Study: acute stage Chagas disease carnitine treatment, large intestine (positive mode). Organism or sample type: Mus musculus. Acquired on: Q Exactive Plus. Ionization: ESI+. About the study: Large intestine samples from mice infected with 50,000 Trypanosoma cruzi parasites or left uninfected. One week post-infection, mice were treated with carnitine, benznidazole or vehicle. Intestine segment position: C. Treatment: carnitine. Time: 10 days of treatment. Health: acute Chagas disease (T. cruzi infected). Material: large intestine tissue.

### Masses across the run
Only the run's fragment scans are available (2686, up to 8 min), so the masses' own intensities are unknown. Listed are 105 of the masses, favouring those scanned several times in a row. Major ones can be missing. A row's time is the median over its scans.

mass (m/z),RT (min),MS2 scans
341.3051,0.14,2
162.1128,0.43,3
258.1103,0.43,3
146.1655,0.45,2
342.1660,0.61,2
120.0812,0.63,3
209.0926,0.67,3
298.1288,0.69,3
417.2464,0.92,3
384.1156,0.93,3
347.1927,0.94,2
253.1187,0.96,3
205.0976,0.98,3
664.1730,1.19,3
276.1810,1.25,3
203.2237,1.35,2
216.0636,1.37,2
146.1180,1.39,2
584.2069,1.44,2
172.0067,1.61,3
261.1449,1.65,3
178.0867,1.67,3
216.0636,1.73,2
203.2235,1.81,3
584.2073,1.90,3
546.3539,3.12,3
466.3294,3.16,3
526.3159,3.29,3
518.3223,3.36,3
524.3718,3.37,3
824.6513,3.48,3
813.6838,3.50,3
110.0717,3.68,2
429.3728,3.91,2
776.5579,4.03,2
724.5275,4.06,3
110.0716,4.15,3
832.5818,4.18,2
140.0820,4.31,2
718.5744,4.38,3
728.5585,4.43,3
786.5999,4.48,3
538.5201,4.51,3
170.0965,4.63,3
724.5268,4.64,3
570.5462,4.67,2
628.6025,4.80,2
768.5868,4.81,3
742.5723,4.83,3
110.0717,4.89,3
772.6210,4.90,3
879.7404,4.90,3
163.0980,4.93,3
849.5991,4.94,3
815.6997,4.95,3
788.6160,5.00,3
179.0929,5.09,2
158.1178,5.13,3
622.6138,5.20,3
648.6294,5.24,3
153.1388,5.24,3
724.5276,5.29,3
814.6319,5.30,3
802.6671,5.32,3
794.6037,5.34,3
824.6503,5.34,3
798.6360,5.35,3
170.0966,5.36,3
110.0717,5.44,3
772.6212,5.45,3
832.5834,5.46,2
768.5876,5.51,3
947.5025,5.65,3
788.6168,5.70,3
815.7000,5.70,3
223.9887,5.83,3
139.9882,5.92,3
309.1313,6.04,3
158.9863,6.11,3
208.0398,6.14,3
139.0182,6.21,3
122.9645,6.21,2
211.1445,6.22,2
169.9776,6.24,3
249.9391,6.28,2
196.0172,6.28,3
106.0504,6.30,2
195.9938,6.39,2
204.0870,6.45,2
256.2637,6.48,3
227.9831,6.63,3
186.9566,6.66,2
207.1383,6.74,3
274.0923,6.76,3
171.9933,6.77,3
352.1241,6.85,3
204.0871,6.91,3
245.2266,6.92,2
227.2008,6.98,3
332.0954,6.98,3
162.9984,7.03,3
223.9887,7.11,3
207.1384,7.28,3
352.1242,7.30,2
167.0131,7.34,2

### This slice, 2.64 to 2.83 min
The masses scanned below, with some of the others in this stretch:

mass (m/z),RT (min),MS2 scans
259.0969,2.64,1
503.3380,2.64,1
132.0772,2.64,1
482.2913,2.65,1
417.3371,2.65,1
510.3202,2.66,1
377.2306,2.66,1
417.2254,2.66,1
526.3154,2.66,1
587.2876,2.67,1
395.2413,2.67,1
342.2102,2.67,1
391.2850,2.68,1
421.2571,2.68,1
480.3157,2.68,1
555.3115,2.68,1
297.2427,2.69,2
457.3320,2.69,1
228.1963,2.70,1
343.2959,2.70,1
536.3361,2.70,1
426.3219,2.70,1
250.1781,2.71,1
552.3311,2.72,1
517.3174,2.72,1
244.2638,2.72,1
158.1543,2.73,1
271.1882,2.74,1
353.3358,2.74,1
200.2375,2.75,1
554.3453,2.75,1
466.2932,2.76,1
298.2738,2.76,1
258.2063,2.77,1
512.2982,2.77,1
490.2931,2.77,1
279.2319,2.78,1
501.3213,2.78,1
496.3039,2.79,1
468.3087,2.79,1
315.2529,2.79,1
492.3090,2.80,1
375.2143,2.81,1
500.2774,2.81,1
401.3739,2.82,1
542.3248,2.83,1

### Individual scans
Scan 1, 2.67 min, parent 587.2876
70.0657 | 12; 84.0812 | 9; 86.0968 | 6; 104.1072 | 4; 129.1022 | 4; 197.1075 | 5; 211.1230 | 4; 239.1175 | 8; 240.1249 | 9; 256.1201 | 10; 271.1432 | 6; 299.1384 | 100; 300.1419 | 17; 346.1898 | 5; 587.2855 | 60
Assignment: Tentative composition C33H39N4O6+. Class: Tetrapyrroles and derivatives.
Ranked candidates for C33H38N4O6 [M+H]+: C=Cc1c(CC2=NC(=O)C(CCC(=O)O)=C2C)[nH]c(Cc2[nH]c(CC3=NC(=O)C(CCC(=O)O)=C3C)c(C)c2CC)c1C, p=15%; C=CC1=C(C)C(=Cc2[nH]c(Cc3[nH]c(CC4NC(=O)C(C)=C4C=C)c(C)c3CCOC=O)c(CCC(=O)O)c2C)NC1=O, p=7%; C=CC1=C(C)C(=Cc2[nH]c(Cc3[nH]c(C=C4NC(=O)C(C=C)=C4C)c(C)c3CCC(O)O)c(CCC(=O)O)c2C)NC1=O, p=6%; C=CC1=C(C)C(=O)NC1=Cc1[nH]c(Cc2[nH]c(CC3=NC(=O)C(CC)=C3C)c(C)c2CCC(=O)O)c(CCC(=O)O)c1C, p=5%; none of these, p=67%

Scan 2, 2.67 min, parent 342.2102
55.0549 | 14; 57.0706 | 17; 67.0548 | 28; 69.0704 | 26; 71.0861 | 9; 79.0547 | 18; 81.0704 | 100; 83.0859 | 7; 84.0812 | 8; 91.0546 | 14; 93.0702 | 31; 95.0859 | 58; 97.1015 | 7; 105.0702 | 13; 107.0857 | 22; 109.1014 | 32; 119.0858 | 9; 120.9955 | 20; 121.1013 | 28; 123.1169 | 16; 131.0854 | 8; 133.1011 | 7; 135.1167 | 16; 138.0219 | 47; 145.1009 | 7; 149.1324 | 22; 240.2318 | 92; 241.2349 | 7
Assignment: Ion C18H32NO3S+; neutral C18H31NO3S, RDBE 4; structure open.

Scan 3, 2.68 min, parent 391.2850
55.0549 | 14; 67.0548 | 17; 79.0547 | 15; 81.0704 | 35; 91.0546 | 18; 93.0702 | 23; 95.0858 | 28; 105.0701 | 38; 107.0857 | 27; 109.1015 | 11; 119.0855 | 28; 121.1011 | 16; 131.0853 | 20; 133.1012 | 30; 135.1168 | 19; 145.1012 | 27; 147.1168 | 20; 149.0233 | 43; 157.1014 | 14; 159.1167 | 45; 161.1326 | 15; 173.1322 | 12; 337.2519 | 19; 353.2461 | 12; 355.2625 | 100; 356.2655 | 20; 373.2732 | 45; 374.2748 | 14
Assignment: Ion C24H39O4+, likely [M+H]+ of C24H38O4; structure open. Class: Steroids and steroid derivatives.
Ranked candidates for C24H38O4 [M+H]+: CC(CCC(=O)O)C1CCC2C3CC(=O)C4CC(O)CCC4(C)C3CCC12C, p=9%; 3beta,7beta-Dihydroxychol-5-en-24-oic Acid, CC(CCC(=O)O)C1CCC2C3C(O)C=C4CC(O)CCC4(C)C3CCC12C, p=5%; none of these, p=86%

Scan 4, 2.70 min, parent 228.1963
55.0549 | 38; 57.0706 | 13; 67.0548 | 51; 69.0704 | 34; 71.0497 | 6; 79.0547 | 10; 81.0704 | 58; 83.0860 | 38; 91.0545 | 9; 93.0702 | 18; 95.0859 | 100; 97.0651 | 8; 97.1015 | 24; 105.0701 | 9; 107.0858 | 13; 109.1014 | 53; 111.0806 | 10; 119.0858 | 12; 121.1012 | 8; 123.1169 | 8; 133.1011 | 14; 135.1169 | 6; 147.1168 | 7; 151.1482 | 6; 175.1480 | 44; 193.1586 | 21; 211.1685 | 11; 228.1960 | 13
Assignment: Ion formula C13H26NO2+; adduct and structure open.

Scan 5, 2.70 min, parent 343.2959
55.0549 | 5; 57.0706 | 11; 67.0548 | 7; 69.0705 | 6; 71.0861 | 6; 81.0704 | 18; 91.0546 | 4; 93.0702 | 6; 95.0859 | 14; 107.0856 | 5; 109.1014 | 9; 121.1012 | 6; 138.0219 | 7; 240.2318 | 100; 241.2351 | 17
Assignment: [M+H]+ of C19H38N2O3. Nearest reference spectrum Lauramidopropyl betaine, CCCCCCCCCCCC(=O)NCCC[N+](C)(C)CC(=O)[O-]; the fit is partial, so an isomer is as likely. Branching and double-bond position are not determined by this spectrum. Class: Organic acids and derivatives > Carboxylic acids and derivatives.

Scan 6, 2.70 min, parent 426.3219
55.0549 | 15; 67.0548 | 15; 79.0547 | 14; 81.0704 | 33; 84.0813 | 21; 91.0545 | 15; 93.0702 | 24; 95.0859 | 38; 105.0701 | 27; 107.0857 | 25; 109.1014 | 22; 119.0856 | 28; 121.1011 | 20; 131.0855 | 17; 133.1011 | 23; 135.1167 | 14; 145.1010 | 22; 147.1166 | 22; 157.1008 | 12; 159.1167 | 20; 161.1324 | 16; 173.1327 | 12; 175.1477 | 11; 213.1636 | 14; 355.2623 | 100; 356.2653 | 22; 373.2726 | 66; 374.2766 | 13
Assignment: Ion formula C24H44NO5+; adduct and structure open.

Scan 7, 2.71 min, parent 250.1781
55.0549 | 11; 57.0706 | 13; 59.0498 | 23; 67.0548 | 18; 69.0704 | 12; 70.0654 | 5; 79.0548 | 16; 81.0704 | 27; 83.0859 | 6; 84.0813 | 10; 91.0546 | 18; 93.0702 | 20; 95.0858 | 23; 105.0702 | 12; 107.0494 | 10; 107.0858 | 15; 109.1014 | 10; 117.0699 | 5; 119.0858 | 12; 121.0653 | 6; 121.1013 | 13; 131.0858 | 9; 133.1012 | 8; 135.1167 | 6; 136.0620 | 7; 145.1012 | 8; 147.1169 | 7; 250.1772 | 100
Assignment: Ion formula C13H25NNaO2+; adduct and structure open. Another ion of the same compound would help confirm this.

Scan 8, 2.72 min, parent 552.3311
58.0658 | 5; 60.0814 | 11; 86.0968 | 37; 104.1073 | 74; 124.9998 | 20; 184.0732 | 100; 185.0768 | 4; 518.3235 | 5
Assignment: A weak lead: LPC 18:2;O2, C26H50NO9P, [M+H]+.

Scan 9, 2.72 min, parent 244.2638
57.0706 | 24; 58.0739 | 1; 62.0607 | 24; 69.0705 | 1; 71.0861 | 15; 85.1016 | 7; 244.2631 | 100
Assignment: Ion formula C15H34NO+; adduct and structure open.

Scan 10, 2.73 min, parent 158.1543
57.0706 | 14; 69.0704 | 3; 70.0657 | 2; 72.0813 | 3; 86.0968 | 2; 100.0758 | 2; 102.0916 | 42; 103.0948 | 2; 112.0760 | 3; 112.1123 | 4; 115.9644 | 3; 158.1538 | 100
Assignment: Ion C9H20NO+, likely [M+H]+ of C9H19NO; structure open.
Ranked candidates for C9H19NO [M+H]+: N,N-dibutylformamide, CCCCN(C=O)CCCC, p=12%; N-(2-methylpropyl)pentanamide, CCCCC(=O)NCC(C)C, p=4%; none of these, p=84%

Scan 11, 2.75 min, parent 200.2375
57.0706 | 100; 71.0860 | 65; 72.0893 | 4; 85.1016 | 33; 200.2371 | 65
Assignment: Ion formula C13H30N+; adduct and structure open. Class: Organonitrogen compounds.

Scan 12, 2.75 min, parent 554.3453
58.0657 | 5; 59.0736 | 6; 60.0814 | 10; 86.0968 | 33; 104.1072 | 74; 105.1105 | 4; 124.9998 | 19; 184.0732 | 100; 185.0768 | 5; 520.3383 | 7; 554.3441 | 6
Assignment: A weak lead: PC 18:0;O, C26H52NO9P, [M+H]+.

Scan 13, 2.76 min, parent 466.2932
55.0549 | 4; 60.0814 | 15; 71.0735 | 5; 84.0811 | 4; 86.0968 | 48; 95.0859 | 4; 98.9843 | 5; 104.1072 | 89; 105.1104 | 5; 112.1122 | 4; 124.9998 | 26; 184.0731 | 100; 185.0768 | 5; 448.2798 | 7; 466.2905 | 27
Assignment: Lipid: LPC 14:1 (C22H44NO7P, [M+H]+).

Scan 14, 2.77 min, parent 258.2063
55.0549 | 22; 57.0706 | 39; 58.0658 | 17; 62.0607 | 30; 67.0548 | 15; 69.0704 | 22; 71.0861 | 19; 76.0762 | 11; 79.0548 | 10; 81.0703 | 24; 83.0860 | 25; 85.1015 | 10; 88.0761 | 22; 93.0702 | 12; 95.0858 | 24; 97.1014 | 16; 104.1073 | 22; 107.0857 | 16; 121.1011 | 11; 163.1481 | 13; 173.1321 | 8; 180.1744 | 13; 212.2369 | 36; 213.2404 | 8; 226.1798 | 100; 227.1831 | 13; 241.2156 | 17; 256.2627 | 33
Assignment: Ion formula C14H28NO3+; adduct and structure open.
Ranked candidates for C14H27NO3 [M+H]+: N-Lauroylglycine, CCCCCCCCCCCC(=O)NCC(=O)O, p=8%; 14-amino-14-oxotetradecanoic acid, NC(=O)CCCCCCCCCCCCC(=O)O (in silico), p=4%; none of these, p=88%

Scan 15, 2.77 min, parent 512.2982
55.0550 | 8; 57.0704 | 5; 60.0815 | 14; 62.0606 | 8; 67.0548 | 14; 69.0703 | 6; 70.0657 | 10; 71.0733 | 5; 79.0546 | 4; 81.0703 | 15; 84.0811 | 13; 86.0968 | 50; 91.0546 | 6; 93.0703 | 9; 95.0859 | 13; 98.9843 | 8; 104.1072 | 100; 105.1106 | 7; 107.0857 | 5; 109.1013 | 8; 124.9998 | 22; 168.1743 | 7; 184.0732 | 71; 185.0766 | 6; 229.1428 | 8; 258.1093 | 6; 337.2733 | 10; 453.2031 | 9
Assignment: Tentative composition C23H47NO9P+.

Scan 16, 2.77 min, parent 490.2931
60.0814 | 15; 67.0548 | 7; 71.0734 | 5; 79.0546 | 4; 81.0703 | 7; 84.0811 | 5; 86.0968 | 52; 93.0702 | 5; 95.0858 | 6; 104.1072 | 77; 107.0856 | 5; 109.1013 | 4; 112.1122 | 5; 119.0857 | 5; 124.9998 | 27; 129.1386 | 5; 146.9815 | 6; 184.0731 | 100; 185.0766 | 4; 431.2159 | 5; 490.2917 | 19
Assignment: Likely the lipid LPC 16:3 (C24H44NO7P, [M+H]+).

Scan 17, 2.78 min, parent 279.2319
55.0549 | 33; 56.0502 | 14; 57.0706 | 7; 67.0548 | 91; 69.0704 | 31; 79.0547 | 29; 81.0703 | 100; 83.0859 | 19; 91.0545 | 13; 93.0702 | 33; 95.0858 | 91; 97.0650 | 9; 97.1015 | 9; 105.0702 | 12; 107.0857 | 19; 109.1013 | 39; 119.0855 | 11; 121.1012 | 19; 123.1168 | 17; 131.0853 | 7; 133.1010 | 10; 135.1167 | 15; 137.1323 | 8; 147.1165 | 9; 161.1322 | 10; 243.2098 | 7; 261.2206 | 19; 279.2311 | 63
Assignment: Ion formula C18H31O2+; adduct and structure open.

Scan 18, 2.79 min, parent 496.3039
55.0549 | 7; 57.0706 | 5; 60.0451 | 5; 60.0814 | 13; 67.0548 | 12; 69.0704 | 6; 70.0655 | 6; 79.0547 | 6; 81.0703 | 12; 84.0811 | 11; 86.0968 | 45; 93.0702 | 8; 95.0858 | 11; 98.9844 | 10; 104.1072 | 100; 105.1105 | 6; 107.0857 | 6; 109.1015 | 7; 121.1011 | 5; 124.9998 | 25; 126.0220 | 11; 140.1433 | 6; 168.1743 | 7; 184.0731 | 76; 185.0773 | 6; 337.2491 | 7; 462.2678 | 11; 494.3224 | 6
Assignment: A weak lead: LPC 15:1;O, C23H46NO8P, [M+H]+.

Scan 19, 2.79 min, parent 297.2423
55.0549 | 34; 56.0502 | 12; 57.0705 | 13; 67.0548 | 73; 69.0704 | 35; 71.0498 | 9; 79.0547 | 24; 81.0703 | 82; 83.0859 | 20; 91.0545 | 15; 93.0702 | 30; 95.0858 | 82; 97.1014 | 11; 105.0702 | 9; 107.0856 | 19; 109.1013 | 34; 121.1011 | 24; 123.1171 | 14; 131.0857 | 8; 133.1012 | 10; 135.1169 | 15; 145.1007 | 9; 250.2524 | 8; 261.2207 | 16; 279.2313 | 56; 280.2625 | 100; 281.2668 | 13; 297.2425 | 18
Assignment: Neutral losses: H2O to 279.2313, 2 H2O to 261.2207. Ion formula C18H33O3+; adduct and structure open.

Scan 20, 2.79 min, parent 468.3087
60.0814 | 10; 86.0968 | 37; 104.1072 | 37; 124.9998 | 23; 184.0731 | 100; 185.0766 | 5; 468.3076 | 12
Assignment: [M+H]+ of LPC 14:0, C22H46NO7P (rule-based lipid annotation).

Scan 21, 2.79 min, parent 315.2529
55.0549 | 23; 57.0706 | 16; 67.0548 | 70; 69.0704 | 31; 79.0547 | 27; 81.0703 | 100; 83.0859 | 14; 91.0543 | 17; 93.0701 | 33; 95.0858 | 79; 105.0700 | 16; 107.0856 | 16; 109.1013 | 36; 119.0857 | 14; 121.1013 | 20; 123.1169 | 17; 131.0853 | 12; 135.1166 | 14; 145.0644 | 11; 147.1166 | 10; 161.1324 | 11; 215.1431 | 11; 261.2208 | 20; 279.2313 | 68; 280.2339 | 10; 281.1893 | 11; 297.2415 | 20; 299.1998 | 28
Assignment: Neutral losses: 2 H2O to 279.2313, 3 H2O to 261.2208. A weak lead: FA 18:1;O2, C18H34O4, [M+H]+.

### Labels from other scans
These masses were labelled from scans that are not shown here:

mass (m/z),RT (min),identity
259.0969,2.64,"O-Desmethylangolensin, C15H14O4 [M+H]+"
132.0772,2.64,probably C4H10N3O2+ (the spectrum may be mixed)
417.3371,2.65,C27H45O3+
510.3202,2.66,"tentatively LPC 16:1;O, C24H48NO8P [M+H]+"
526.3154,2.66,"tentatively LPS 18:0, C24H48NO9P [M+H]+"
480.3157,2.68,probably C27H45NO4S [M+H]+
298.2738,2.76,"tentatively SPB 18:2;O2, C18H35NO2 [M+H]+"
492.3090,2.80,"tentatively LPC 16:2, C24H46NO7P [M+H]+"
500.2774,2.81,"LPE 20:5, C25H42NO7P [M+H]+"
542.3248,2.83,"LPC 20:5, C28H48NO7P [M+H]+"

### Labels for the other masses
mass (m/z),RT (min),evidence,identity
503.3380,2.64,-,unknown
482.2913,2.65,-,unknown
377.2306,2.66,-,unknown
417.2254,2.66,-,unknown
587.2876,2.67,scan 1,tentatively C33H39N4O6+
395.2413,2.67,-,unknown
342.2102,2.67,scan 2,C18H32NO3S+
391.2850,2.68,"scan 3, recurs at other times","probably C24H38O4 [M+H]+ (perhaps background, or a peak's tail)"
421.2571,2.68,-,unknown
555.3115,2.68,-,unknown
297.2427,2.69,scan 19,C18H33O3+
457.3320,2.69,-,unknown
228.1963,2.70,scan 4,C13H26NO2+
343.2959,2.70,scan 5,"tentatively Lauramidopropyl betaine or an isomer, C19H38N2O3 [M+H]+, usually a lab contaminant"
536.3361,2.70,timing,probably [M+H-H2O]+ of the molecule that gives 554.3453 (tentatively PC 18:0;O)
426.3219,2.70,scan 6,C24H44NO5+
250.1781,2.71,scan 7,probably C13H25NNaO2+
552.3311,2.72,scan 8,"tentatively LPC 18:2;O2, C26H50NO9P [M+H]+"
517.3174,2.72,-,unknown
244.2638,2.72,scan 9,C15H34NO+
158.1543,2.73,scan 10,probably C9H19NO [M+H]+
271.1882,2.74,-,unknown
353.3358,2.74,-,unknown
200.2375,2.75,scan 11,C13H30N+
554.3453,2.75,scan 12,"tentatively PC 18:0;O, C26H52NO9P [M+H]+"
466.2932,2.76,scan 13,"LPC 14:1, C22H44NO7P [M+H]+"
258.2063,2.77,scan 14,C14H28NO3+
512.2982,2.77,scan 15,tentatively C23H47NO9P+
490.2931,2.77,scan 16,"likely LPC 16:3, C24H44NO7P [M+H]+"
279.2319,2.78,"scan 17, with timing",probably [M+H-2H2O]+ of the molecule that gives 315.2529 (tentatively FA 18:1;O2)
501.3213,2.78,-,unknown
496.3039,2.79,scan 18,"tentatively LPC 15:1;O, C23H46NO8P [M+H]+"
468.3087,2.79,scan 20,"LPC 14:0, C22H46NO7P [M+H]+"
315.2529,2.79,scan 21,"tentatively FA 18:1;O2, C18H34O4 [M+H]+"
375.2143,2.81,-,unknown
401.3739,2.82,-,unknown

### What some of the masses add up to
- At 2.75 min, 2 masses probably come from one molecule, tentatively PC 18:0;O (C26H52NO9P): 554.3453 [M+H]+ and 536.3361 [M+H-H2O]+.
- At 2.79 min, 2 masses probably come from one molecule, tentatively FA 18:1;O2 (C18H34O4): 315.2529 [M+H]+ and 279.2319 [M+H-2H2O]+.